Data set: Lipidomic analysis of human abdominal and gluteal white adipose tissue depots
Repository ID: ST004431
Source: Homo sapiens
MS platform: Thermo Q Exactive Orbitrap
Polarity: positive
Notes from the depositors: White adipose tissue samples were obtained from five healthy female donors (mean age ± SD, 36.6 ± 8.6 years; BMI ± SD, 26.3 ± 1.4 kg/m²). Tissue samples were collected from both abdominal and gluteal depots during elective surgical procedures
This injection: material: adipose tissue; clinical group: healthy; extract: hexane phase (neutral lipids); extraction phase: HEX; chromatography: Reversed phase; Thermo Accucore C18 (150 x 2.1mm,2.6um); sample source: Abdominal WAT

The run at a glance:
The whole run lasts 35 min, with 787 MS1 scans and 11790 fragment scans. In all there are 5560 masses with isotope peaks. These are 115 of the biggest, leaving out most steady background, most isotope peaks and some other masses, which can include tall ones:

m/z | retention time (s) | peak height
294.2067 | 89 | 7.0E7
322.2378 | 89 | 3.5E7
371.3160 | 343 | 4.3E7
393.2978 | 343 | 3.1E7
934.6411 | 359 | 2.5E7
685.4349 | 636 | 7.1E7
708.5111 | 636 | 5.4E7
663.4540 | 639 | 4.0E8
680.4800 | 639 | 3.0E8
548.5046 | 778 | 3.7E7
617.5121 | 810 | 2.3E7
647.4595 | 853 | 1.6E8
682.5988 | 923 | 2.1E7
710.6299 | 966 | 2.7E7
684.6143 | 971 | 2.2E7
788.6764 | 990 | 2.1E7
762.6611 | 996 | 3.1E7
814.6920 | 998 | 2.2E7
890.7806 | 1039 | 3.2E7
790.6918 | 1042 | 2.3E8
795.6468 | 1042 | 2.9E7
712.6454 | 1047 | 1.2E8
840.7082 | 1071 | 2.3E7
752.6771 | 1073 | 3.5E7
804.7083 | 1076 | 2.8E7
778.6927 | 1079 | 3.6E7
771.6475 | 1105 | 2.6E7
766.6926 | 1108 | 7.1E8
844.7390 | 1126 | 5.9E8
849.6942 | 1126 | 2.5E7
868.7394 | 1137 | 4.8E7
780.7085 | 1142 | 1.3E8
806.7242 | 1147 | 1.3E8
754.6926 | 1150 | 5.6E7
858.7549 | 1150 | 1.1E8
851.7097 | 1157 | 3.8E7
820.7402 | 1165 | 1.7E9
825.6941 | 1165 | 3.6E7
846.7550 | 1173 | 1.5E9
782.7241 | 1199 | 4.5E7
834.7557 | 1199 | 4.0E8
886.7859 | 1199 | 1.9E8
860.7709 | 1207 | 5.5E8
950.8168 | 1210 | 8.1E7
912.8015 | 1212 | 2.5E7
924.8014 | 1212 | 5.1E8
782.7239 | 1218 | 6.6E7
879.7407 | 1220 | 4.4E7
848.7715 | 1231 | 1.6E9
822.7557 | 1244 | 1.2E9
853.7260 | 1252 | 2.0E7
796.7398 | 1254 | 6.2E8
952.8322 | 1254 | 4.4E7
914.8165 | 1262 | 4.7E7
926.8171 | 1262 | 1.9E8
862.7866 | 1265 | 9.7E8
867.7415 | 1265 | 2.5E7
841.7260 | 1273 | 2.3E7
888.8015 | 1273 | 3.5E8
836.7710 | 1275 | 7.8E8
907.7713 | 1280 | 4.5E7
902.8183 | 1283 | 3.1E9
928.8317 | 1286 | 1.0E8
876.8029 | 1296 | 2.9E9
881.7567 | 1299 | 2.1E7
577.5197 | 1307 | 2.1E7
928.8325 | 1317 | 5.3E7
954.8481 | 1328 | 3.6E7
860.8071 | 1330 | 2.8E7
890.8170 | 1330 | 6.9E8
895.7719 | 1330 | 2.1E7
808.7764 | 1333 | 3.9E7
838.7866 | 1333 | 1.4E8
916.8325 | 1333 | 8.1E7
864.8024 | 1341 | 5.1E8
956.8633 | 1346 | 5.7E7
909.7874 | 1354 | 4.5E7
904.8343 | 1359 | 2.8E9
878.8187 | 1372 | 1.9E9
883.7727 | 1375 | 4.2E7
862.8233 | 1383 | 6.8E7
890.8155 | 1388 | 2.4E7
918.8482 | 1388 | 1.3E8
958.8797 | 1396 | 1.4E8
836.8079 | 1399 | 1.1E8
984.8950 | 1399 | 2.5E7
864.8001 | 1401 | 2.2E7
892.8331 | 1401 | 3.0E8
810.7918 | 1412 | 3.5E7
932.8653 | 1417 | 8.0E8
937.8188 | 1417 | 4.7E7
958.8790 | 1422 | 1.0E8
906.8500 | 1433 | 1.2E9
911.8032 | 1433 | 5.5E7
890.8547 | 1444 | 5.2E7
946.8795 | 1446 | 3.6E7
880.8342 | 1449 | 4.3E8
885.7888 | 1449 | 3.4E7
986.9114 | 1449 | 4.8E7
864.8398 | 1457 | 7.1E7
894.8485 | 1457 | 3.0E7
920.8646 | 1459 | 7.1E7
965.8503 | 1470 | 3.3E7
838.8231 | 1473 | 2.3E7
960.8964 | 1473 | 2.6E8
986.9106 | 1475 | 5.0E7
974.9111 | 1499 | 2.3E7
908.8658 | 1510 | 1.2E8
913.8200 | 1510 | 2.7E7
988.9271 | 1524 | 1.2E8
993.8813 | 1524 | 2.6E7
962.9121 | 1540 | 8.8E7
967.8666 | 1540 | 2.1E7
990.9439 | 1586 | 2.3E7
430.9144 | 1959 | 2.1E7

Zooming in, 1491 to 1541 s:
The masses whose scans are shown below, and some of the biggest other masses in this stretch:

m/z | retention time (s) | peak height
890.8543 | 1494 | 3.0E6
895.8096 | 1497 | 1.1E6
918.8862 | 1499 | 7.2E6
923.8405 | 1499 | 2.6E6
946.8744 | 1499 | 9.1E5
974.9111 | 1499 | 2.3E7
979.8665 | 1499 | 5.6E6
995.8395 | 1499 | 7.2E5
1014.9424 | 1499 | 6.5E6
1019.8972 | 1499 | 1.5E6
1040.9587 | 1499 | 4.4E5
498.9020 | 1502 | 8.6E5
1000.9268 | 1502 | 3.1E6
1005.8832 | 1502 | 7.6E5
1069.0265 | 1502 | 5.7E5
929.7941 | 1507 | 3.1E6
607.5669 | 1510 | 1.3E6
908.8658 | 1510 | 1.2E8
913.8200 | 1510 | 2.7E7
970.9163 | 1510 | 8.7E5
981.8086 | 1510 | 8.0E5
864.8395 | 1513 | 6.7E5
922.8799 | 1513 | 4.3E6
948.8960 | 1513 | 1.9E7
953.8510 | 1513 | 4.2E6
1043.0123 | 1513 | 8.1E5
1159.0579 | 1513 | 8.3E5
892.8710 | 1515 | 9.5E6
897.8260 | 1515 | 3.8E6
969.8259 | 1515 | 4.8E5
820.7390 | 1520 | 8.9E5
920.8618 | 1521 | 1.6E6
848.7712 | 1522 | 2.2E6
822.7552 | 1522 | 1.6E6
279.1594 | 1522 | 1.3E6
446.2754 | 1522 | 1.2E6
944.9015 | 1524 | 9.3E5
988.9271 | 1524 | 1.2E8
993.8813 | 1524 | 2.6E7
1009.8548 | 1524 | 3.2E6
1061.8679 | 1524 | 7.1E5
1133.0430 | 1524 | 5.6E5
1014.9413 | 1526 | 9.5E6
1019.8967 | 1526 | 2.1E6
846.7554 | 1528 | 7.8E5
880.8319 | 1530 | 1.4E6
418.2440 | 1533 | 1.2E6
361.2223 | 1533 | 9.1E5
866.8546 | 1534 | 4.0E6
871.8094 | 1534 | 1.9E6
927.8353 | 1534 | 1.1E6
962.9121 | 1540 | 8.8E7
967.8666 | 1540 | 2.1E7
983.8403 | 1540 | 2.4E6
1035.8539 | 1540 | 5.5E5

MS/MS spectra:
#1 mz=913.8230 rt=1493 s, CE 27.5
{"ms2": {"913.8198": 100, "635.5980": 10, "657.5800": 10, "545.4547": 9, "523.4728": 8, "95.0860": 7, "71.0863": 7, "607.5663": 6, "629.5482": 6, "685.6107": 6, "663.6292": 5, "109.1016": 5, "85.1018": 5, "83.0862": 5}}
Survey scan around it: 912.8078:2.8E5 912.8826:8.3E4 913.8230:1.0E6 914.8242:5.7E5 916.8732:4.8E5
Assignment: Likely formula C57H110O6 ([M+Na]+, ion C57H110NaO6+). Confidence 0.89. Likely class: Glycerolipids. This scan alone may not settle the call.
Peak assignments:
  913.8198: C57H110NaO6+ precursor
  657.5800: C41H78NaO4+
  545.4547: C33H62NaO4+
  109.1016: C8H13+
  95.0860: C7H11+
  85.1018: C6H13+
  83.0862: C6H11+
  71.0863: C5H11+

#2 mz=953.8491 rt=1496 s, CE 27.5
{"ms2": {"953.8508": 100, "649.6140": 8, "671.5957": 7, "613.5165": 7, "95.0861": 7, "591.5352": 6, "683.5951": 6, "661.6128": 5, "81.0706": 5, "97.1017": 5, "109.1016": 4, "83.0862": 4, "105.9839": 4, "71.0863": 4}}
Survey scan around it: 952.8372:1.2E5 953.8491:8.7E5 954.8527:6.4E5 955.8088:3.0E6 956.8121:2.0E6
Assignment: Likely formula C60H114O6 ([M+Na]+, ion C60H114NaO6+). Confidence 0.70.
Peak assignments:
  953.8508: C60H114NaO6+ precursor
  671.5957: C42H80NaO4+
  661.6128: C41H82NaO4+
  109.1016: C8H13+
  97.1017: C7H13+
  95.0861: C7H11+
  83.0862: C6H11+
  81.0706: C6H9+
  71.0863: C5H11+

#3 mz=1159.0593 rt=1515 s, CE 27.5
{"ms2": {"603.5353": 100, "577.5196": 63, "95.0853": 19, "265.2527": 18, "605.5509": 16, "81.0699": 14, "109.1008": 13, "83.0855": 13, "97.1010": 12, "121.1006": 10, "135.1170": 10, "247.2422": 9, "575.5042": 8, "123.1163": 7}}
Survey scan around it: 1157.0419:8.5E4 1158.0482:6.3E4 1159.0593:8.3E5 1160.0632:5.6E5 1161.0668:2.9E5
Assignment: Best ion formula, uncertain: C73H140NO8+. Much of the strong signal is not assigned to this ion.

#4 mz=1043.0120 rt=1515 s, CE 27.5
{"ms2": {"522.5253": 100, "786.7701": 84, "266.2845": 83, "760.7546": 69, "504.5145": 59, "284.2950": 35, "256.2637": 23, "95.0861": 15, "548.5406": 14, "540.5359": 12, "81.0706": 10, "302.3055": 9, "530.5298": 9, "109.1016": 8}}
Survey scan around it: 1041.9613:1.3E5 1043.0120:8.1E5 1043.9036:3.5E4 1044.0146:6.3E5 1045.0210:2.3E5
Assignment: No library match. No confident formula. Low-mass fragments fit 109.1016 C8H13+, 95.0861 C7H11+, 81.0706 C6H9+.

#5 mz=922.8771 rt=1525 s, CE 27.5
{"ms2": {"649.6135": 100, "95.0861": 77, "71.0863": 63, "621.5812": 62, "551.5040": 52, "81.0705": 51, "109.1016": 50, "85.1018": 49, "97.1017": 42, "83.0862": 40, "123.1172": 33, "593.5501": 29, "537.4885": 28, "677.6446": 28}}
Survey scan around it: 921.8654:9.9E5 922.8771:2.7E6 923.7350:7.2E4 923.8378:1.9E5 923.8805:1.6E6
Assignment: triacylglycerol; TG 55:0; C58H112O6; [M+NH4]+.
Peak assignments:
  677.6446: C44H85O4+
  649.6135: C42H81O4+
  551.5040: C35H67O4+
  537.4885: C34H65O4+
  123.1172: C9H15+
  109.1016: C8H13+
  97.1017: C7H13+
  95.0861: C7H11+
  85.1018: C6H13+
  83.0862: C6H11+
  81.0705: C6H9+
  71.0863: C5H11+

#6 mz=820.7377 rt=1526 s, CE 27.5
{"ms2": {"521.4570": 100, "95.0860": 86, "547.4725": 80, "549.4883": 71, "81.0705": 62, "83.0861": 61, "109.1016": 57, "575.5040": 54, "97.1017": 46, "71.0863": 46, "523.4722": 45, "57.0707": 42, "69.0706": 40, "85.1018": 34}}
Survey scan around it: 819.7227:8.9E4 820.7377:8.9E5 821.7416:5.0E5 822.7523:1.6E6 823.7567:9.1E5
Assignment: triacylglycerol; TG 48:2; C51H94O6; [M+NH4]+.
Peak assignments:
  575.5040: C37H67O4+
  549.4883: C35H65O4+
  547.4725: C35H63O4+
  521.4570: C33H61O4+
  109.1016: C8H13+
  97.1017: C7H13+
  95.0860: C7H11+
  85.1018: C6H13+
  83.0861: C6H11+
  81.0705: C6H9+
  71.0863: C5H11+
  69.0706: C5H9+
  57.0707: C4H9+

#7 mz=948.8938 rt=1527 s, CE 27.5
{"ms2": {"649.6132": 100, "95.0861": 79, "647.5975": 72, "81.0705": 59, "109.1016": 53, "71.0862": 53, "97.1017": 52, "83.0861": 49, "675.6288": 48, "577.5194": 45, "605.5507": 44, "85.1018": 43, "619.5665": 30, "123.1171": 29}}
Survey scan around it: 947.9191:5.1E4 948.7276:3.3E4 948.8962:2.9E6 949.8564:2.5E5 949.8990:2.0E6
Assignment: This mass peaks at the same time as that of scan 2, and the two masses fit one molecule, C60H114O6, as [M+Na]+ there and [M+NH4]+ here. Level 3: TG 57:1 | C60H114O6 | [M+NH4]+.
Peak assignments:
  619.5665: C40H75O4+
  605.5507: C39H73O4+
  577.5194: C37H69O4+
  123.1171: C9H15+
  109.1016: C8H13+
  97.1017: C7H13+
  95.0861: C7H11+
  85.1018: C6H13+
  83.0861: C6H11+
  81.0705: C6H9+
  71.0862: C5H11+

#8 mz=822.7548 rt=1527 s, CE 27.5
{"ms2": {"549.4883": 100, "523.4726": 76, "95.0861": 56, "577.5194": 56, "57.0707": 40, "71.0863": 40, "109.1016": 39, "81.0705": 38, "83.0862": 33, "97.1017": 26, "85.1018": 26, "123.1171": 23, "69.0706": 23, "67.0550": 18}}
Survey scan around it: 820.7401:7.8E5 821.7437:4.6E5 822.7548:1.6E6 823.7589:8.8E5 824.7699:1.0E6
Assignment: Level 3: TG 48:1 | C51H96O6 | [M+NH4]+.
Peak assignments:
  577.5194: C37H69O4+
  549.4883: C35H65O4+
  523.4726: C33H63O4+
  123.1171: C9H15+
  109.1016: C8H13+
  97.1017: C7H13+
  95.0861: C7H11+
  85.1018: C6H13+
  83.0862: C6H11+
  81.0705: C6H9+
  71.0863: C5H11+
  69.0706: C5H9+
  67.0550: C5H7+
  57.0707: C4H9+

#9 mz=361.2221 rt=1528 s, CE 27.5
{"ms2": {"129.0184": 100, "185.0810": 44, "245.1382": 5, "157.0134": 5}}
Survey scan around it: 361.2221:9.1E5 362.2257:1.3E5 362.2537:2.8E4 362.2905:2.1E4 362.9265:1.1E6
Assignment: Tributyl citrate, C18H32O7, [M+H]+, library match (level 2). SMILES CCCCOC(=O)CC(O)(CC(=O)OCCCC)C(=O)OCCCC. Belongs to Organic acids and derivatives / Carboxylic acids and derivatives.
Peak assignments:
  185.0810: C9H13O4+
  157.0134: C6H5O5+
  129.0184: C5H5O4+

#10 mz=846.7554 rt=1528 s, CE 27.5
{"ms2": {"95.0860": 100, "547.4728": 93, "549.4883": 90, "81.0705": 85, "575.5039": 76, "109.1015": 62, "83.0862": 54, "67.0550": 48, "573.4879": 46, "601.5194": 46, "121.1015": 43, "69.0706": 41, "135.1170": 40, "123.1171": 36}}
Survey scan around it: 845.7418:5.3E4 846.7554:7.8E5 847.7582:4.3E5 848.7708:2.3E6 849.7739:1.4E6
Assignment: Likely formula C53H96O6 ([M+NH4]+, ion C53H100NO6+). Confidence 0.99. Likely class: Glycerolipids.
Peak assignments:
  601.5194: C39H69O4+
  575.5039: C37H67O4+
  549.4883: C35H65O4+
  547.4728: C35H63O4+
  123.1171: C9H15+
  109.1015: C8H13+
  95.0860: C7H11+
  83.0862: C6H11+
  81.0705: C6H9+
  69.0706: C5H9+
  67.0550: C5H7+

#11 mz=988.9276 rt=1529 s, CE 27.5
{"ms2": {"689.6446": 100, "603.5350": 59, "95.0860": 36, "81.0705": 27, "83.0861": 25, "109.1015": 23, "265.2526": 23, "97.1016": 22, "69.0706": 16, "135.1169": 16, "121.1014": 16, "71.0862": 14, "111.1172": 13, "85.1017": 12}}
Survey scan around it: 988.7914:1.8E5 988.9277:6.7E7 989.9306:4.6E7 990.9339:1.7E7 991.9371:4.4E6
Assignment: triacylglycerol; TG 60:2; C63H118O6; [M+NH4]+.
Peak assignments:
  689.6446: C45H85O4+
  603.5350: C39H71O4+
  111.1172: C8H15+
  109.1015: C8H13+
  97.1016: C7H13+
  95.0860: C7H11+
  85.1017: C6H13+
  83.0861: C6H11+
  81.0705: C6H9+
  71.0862: C5H11+
  69.0706: C5H9+

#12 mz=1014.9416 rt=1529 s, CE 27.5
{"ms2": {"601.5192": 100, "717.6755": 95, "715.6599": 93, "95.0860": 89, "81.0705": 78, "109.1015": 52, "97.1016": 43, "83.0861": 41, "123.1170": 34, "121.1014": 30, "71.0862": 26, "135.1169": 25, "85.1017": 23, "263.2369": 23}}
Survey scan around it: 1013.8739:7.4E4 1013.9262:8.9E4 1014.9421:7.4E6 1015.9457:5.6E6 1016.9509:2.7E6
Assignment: [M+NH4]+ of TG 62:3, C65H120O6 (rule-based lipid annotation).
Peak assignments:
  123.1170: C9H15+
  109.1015: C8H13+
  97.1016: C7H13+
  95.0860: C7H11+
  85.1017: C6H13+
  83.0861: C6H11+
  81.0705: C6H9+
  71.0862: C5H11+

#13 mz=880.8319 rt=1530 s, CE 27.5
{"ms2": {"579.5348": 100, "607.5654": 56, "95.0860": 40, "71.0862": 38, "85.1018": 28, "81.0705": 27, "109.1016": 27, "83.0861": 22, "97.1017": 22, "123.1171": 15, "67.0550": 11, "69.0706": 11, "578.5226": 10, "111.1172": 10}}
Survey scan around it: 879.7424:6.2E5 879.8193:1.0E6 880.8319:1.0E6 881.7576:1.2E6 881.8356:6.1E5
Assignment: Level 3: TG 52:0 | C55H106O6 | [M+NH4]+. Sum composition; the individual chains are not resolved.
Peak assignments:
  123.1171: C9H15+
  111.1172: C8H15+
  109.1016: C8H13+
  97.1017: C7H13+
  95.0860: C7H11+
  85.1018: C6H13+
  83.0861: C6H11+
  81.0705: C6H9+
  71.0862: C5H11+
  69.0706: C5H9+
  67.0550: C5H7+

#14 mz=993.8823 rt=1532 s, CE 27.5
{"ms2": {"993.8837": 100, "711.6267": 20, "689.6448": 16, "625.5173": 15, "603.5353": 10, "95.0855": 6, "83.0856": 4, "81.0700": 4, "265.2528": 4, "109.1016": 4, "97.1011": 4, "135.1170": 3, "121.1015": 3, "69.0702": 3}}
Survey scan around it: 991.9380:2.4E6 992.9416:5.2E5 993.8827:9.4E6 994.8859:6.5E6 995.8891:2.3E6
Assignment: Appears at about the same time as scan 11, and together they fit one molecule, C63H118O6, as [M+NH4]+ there and [M+Na]+ here. The ion is then C63H118NaO6+.
Peak assignments:
  993.8837: C63H118NaO6+ precursor
  711.6267: C45H84NaO4+
  625.5173: C39H70NaO4+
  265.2528: C18H33O+
  109.1016: C8H13+
  97.1011: C7H13+
  95.0855: C7H11+
  83.0856: C6H11+
  81.0700: C6H9+
  69.0702: C5H9+

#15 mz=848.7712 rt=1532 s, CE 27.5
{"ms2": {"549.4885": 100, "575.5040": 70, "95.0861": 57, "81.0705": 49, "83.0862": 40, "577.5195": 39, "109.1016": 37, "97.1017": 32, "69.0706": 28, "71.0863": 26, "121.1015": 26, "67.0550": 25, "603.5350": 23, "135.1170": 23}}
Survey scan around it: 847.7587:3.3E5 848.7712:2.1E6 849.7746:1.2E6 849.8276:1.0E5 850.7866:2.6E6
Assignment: [M+NH4]+ of TG 50:2, C53H98O6 (rule-based lipid annotation).
Peak assignments:
  603.5350: C39H71O4+
  577.5195: C37H69O4+
  575.5040: C37H67O4+
  549.4885: C35H65O4+
  109.1016: C8H13+
  97.1017: C7H13+
  95.0861: C7H11+
  83.0862: C6H11+
  81.0705: C6H9+
  71.0863: C5H11+
  69.0706: C5H9+
  67.0550: C5H7+

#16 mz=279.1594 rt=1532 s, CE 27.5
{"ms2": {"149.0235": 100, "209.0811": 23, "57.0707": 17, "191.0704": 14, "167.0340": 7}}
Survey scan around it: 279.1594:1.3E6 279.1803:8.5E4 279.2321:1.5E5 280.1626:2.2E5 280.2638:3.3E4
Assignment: Likely formula C16H22O4 ([M+H]+, ion C16H23O4+). Confidence 0.97. Likely class: Benzene and substituted derivatives.
Ranked candidates for C16H22O4 [M+H]+:
  2-O-pentan-2-yl 1-O-propyl benzene-1,2-dicarboxylate, CCCOC(=O)c1ccccc1C(=O)OC(C)CCC (6%)
  Dibutyl phthalate, CCCCOC(=O)c1ccccc1C(=O)OCCCC (4%)
  Diisobutyl phthalate, CC(C)COC(=O)c1ccccc1C(=O)OCC(C)C (3%)
  none of these (87%)
Peak assignments:
  209.0811: C11H13O4+
  191.0704: C11H11O3+
  167.0340: C8H7O4+
  149.0235: C8H5O3+
  57.0707: C4H9+

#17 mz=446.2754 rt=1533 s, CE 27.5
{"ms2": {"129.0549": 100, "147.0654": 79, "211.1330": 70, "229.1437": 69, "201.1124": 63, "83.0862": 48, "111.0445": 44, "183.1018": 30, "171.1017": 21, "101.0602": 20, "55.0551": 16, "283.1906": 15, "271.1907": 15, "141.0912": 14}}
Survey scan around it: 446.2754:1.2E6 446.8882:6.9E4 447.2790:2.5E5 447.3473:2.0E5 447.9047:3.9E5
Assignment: Likely formula C22H36O8 ([M+NH4]+, ion C22H40NO8+). Confidence 0.92.
Ranked candidates for C22H36O8 [M+NH4]+:
  O=C1CCCCC(=O)OCCCCOC(=O)CCCCC(=O)OCCCCCCO1 (in silico) (9%)
  CC1(C)COC(=O)CCCCC(=O)OCC(C)(C)COC(=O)CCCCC(=O)OC1 (4%)
  O=C1CCCCCCC(=O)OCCCCOC(=O)CCCCC(=O)OCCCCO1 (in silico) (3%)
  none of these (84%)
Peak assignments:
  283.1906: C16H27O4+
  271.1907: C15H27O4+
  229.1437: C12H21O4+
  211.1330: C12H19O3+
  201.1124: C10H17O4+
  183.1018: C10H15O3+
  171.1017: C9H15O3+
  147.0654: C6H11O4+
  141.0912: C8H13O2+
  129.0549: C6H9O3+
  111.0445: C6H7O2+
  101.0602: C5H9O2+
  83.0862: C6H11+
  55.0551: C4H7+

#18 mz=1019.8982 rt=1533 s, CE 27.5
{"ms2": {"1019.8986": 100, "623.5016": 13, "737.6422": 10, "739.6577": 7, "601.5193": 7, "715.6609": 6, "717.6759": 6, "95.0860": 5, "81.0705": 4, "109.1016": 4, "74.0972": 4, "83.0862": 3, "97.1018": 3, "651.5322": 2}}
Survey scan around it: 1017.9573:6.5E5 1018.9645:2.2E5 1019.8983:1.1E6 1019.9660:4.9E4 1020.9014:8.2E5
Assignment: Elutes with scan 12, and together they fit one molecule, C65H120O6, as [M+NH4]+ there and [M+Na]+ here. That would make the ion C65H120NaO6+.
Peak assignments:
  1019.8986: C65H120NaO6+ precursor
  623.5016: C39H68NaO4+
  109.1016: C8H13+
  97.1018: C7H13+
  95.0860: C7H11+
  83.0862: C6H11+
  81.0705: C6H9+

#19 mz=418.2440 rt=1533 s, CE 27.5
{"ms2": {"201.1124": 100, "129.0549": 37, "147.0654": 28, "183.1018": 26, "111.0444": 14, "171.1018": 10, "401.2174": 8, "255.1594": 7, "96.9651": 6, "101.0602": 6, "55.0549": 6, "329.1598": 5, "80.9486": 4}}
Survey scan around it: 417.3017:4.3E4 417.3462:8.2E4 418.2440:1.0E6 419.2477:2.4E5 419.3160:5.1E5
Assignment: The ion is C20H36NO8+. Confidence 1.00.
Peak assignments:
  401.2174: C20H33O8+
  329.1598: C16H25O7+
  255.1594: C14H23O4+
  201.1124: C10H17O4+
  183.1018: C10H15O3+
  171.1018: C9H15O3+
  147.0654: C6H11O4+
  129.0549: C6H9O3+
  111.0444: C6H7O2+
  101.0602: C5H9O2+
  55.0549: C4H7+

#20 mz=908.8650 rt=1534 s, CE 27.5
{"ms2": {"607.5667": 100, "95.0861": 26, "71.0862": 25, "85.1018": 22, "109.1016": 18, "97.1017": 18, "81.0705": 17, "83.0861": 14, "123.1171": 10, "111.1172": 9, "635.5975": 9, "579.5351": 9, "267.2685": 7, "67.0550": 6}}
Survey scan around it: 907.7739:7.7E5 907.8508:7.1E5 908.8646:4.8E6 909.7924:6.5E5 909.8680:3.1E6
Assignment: This mass peaks at the same time as that of scan 1, and the two masses fit one molecule, C57H110O6, as [M+Na]+ there and [M+NH4]+ here. triacylglycerol; TG 54:0; C57H110O6; [M+NH4]+.
Peak assignments:
  607.5667: C39H75O4+
  579.5351: C37H71O4+
  267.2685: C18H35O+
  123.1171: C9H15+
  111.1172: C8H15+
  109.1016: C8H13+
  97.1017: C7H13+
  95.0861: C7H11+
  85.1018: C6H13+
  83.0861: C6H11+
  81.0705: C6H9+
  71.0862: C5H11+
  67.0550: C5H7+

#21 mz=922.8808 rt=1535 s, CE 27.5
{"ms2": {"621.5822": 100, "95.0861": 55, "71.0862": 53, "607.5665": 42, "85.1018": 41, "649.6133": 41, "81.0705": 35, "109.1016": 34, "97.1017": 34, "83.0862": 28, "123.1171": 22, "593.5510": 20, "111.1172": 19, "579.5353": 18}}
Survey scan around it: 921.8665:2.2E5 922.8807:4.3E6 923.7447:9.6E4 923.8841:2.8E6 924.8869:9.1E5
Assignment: [M+NH4]+ of TG 55:0, C58H112O6 (rule-based lipid annotation).
Peak assignments:
  649.6133: C42H81O4+
  621.5822: C40H77O4+
  607.5665: C39H75O4+
  593.5510: C38H73O4+
  579.5353: C37H71O4+
  123.1171: C9H15+
  111.1172: C8H15+
  109.1016: C8H13+
  97.1017: C7H13+
  95.0861: C7H11+
  85.1018: C6H13+
  83.0862: C6H11+
  81.0705: C6H9+
  71.0862: C5H11+

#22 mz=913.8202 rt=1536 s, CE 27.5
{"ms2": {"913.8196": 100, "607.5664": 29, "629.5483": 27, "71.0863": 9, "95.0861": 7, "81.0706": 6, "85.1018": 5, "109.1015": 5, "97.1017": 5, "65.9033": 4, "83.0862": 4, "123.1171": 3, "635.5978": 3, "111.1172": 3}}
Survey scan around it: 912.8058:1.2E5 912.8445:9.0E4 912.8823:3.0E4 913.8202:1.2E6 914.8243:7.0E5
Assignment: Appears at about the same time as scan 20, and the two masses fit one molecule, C57H110O6, as [M+NH4]+ there and [M+Na]+ here. That would make the ion C57H110NaO6+.
Peak assignments:
  913.8196: C57H110NaO6+ precursor
  629.5483: C39H74NaO4+
  123.1171: C9H15+
  111.1172: C8H15+
  109.1015: C8H13+
  97.1017: C7H13+
  95.0861: C7H11+
  85.1018: C6H13+
  83.0862: C6H11+
  81.0706: C6H9+
  71.0863: C5H11+

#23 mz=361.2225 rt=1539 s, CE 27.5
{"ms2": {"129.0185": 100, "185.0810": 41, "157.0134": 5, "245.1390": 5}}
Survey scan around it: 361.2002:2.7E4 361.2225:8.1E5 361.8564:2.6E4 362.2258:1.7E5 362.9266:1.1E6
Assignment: Putatively Tributyl citrate (C18H32O7, [M+H]+): CCCCOC(=O)CC(O)(CC(=O)OCCCC)C(=O)OCCCC. Compound class: Organic acids and derivatives / Carboxylic acids and derivatives.
Peak assignments:
  185.0810: C9H13O4+
  157.0134: C6H5O5+
  129.0185: C5H5O4+

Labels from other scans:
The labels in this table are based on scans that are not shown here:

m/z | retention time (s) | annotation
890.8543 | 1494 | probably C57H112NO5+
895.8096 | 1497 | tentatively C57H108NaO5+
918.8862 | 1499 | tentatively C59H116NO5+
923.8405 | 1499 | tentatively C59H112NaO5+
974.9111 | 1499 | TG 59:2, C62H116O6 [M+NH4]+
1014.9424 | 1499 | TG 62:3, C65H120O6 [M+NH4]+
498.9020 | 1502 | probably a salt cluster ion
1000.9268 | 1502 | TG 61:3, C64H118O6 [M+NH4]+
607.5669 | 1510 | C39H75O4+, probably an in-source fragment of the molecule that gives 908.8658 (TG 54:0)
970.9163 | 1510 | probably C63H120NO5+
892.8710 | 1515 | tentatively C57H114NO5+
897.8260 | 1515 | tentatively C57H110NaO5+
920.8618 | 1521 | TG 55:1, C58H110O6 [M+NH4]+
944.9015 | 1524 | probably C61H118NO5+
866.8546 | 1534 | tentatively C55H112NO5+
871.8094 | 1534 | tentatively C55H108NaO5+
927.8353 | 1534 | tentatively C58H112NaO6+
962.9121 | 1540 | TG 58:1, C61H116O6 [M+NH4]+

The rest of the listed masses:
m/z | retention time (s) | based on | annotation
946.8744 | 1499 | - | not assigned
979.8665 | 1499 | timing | probably [M+Na]+ of the molecule that gives 974.9111 (TG 59:2)
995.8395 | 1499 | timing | probably [M+K]+ of the molecule that gives 974.9111 (TG 59:2)
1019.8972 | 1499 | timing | probably [M+Na]+ of the molecule that gives 1014.9424 (TG 62:3)
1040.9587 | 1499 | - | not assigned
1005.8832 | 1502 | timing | probably [M+Na]+ of the molecule that gives 1000.9268 (TG 61:3)
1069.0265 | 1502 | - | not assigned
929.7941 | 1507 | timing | probably [M+K]+ of the molecule that gives 908.8658 (TG 54:0)
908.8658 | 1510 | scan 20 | TG 54:0, C57H110O6 [M+NH4]+
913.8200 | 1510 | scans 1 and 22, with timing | probably [M+Na]+ of the molecule that gives 908.8658 (TG 54:0)
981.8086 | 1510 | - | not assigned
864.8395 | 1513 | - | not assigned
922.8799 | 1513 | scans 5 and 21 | TG 55:0, C58H112O6 [M+NH4]+
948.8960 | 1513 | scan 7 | TG 57:1, C60H114O6 [M+NH4]+
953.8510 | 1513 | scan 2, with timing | probably [M+Na]+ of the molecule that gives 948.8960 (TG 57:1)
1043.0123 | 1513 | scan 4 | not assigned
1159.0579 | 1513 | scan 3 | tentatively C73H140NO8+ (the spectrum may be mixed)
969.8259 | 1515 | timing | probably [M+K]+ of the molecule that gives 948.8960 (TG 57:1)
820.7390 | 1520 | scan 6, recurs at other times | TG 48:2, C51H94O6 [M+NH4]+ (perhaps background, or a peak's tail)
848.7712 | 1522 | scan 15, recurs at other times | TG 50:2, C53H98O6 [M+NH4]+ (perhaps background, or a peak's tail)
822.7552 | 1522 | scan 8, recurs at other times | TG 48:1, C51H96O6 [M+NH4]+ (perhaps background, or a peak's tail)
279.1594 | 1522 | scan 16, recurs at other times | probably C16H22O4 [M+H]+ (perhaps background, or a peak's tail)
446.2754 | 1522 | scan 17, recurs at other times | probably C22H36O8 [M+NH4]+ (perhaps background, or a peak's tail)
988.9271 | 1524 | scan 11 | TG 60:2, C63H118O6 [M+NH4]+
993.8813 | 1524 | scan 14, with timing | probably [M+Na]+ of the molecule that gives 988.9271 (TG 60:2)
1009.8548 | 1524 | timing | probably [M+K]+ of the molecule that gives 988.9271 (TG 60:2)
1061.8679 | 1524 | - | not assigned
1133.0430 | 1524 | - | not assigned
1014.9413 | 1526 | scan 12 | TG 62:3, C65H120O6 [M+NH4]+
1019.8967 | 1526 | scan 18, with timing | probably [M+Na]+ of the molecule that gives 1014.9413 (TG 62:3)
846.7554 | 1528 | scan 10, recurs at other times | probably C53H96O6 [M+NH4]+ (perhaps background, or a peak's tail)
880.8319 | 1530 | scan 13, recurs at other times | TG 52:0, C55H106O6 [M+NH4]+ (perhaps background, or a peak's tail)
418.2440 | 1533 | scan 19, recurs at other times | C20H36NO8+ (perhaps background, or a peak's tail)
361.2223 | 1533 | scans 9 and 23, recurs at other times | putatively Tributyl citrate, C18H32O7 [M+H]+, usually a lab contaminant (perhaps background, or a peak's tail)
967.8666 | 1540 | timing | probably [M+Na]+ of the molecule that gives 962.9121 (TG 58:1)
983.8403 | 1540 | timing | probably [M+K]+ of the molecule that gives 962.9121 (TG 58:1)
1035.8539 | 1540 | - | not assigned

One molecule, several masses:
- At 1499 s, 3 masses probably come from one molecule, TG 59:2 (C62H116O6): 974.9111 [M+NH4]+, 979.8665 [M+Na]+ and 995.8395 [M+K]+.
- At 1499 s, 2 masses probably come from one molecule, TG 62:3 (C65H120O6): 1014.9424 [M+NH4]+ and 1019.8972 [M+Na]+.
- At 1502 s, 2 masses probably come from one molecule, TG 61:3 (C64H118O6): 1000.9268 [M+NH4]+ and 1005.8832 [M+Na]+.
- At 1510 s, 4 masses probably come from one molecule, TG 54:0 (C57H110O6): 908.8658 [M+NH4]+, 913.8200 [M+Na]+, 929.7941 [M+K]+ and 607.5669 fragment.
- At 1513 s, 3 masses probably come from one molecule, TG 57:1 (C60H114O6): 948.8960 [M+NH4]+, 953.8510 [M+Na]+ and 969.8259 [M+K]+.
- At 1524 s, 3 masses probably come from one molecule, TG 60:2 (C63H118O6): 988.9271 [M+NH4]+, 993.8813 [M+Na]+ and 1009.8548 [M+K]+.
- At 1526 s, 2 masses probably come from one molecule, TG 62:3 (C65H120O6): 1014.9413 [M+NH4]+ and 1019.8967 [M+Na]+.
- At 1540 s, 3 masses probably come from one molecule, TG 58:1 (C61H116O6): 962.9121 [M+NH4]+, 967.8666 [M+Na]+ and 983.8403 [M+K]+.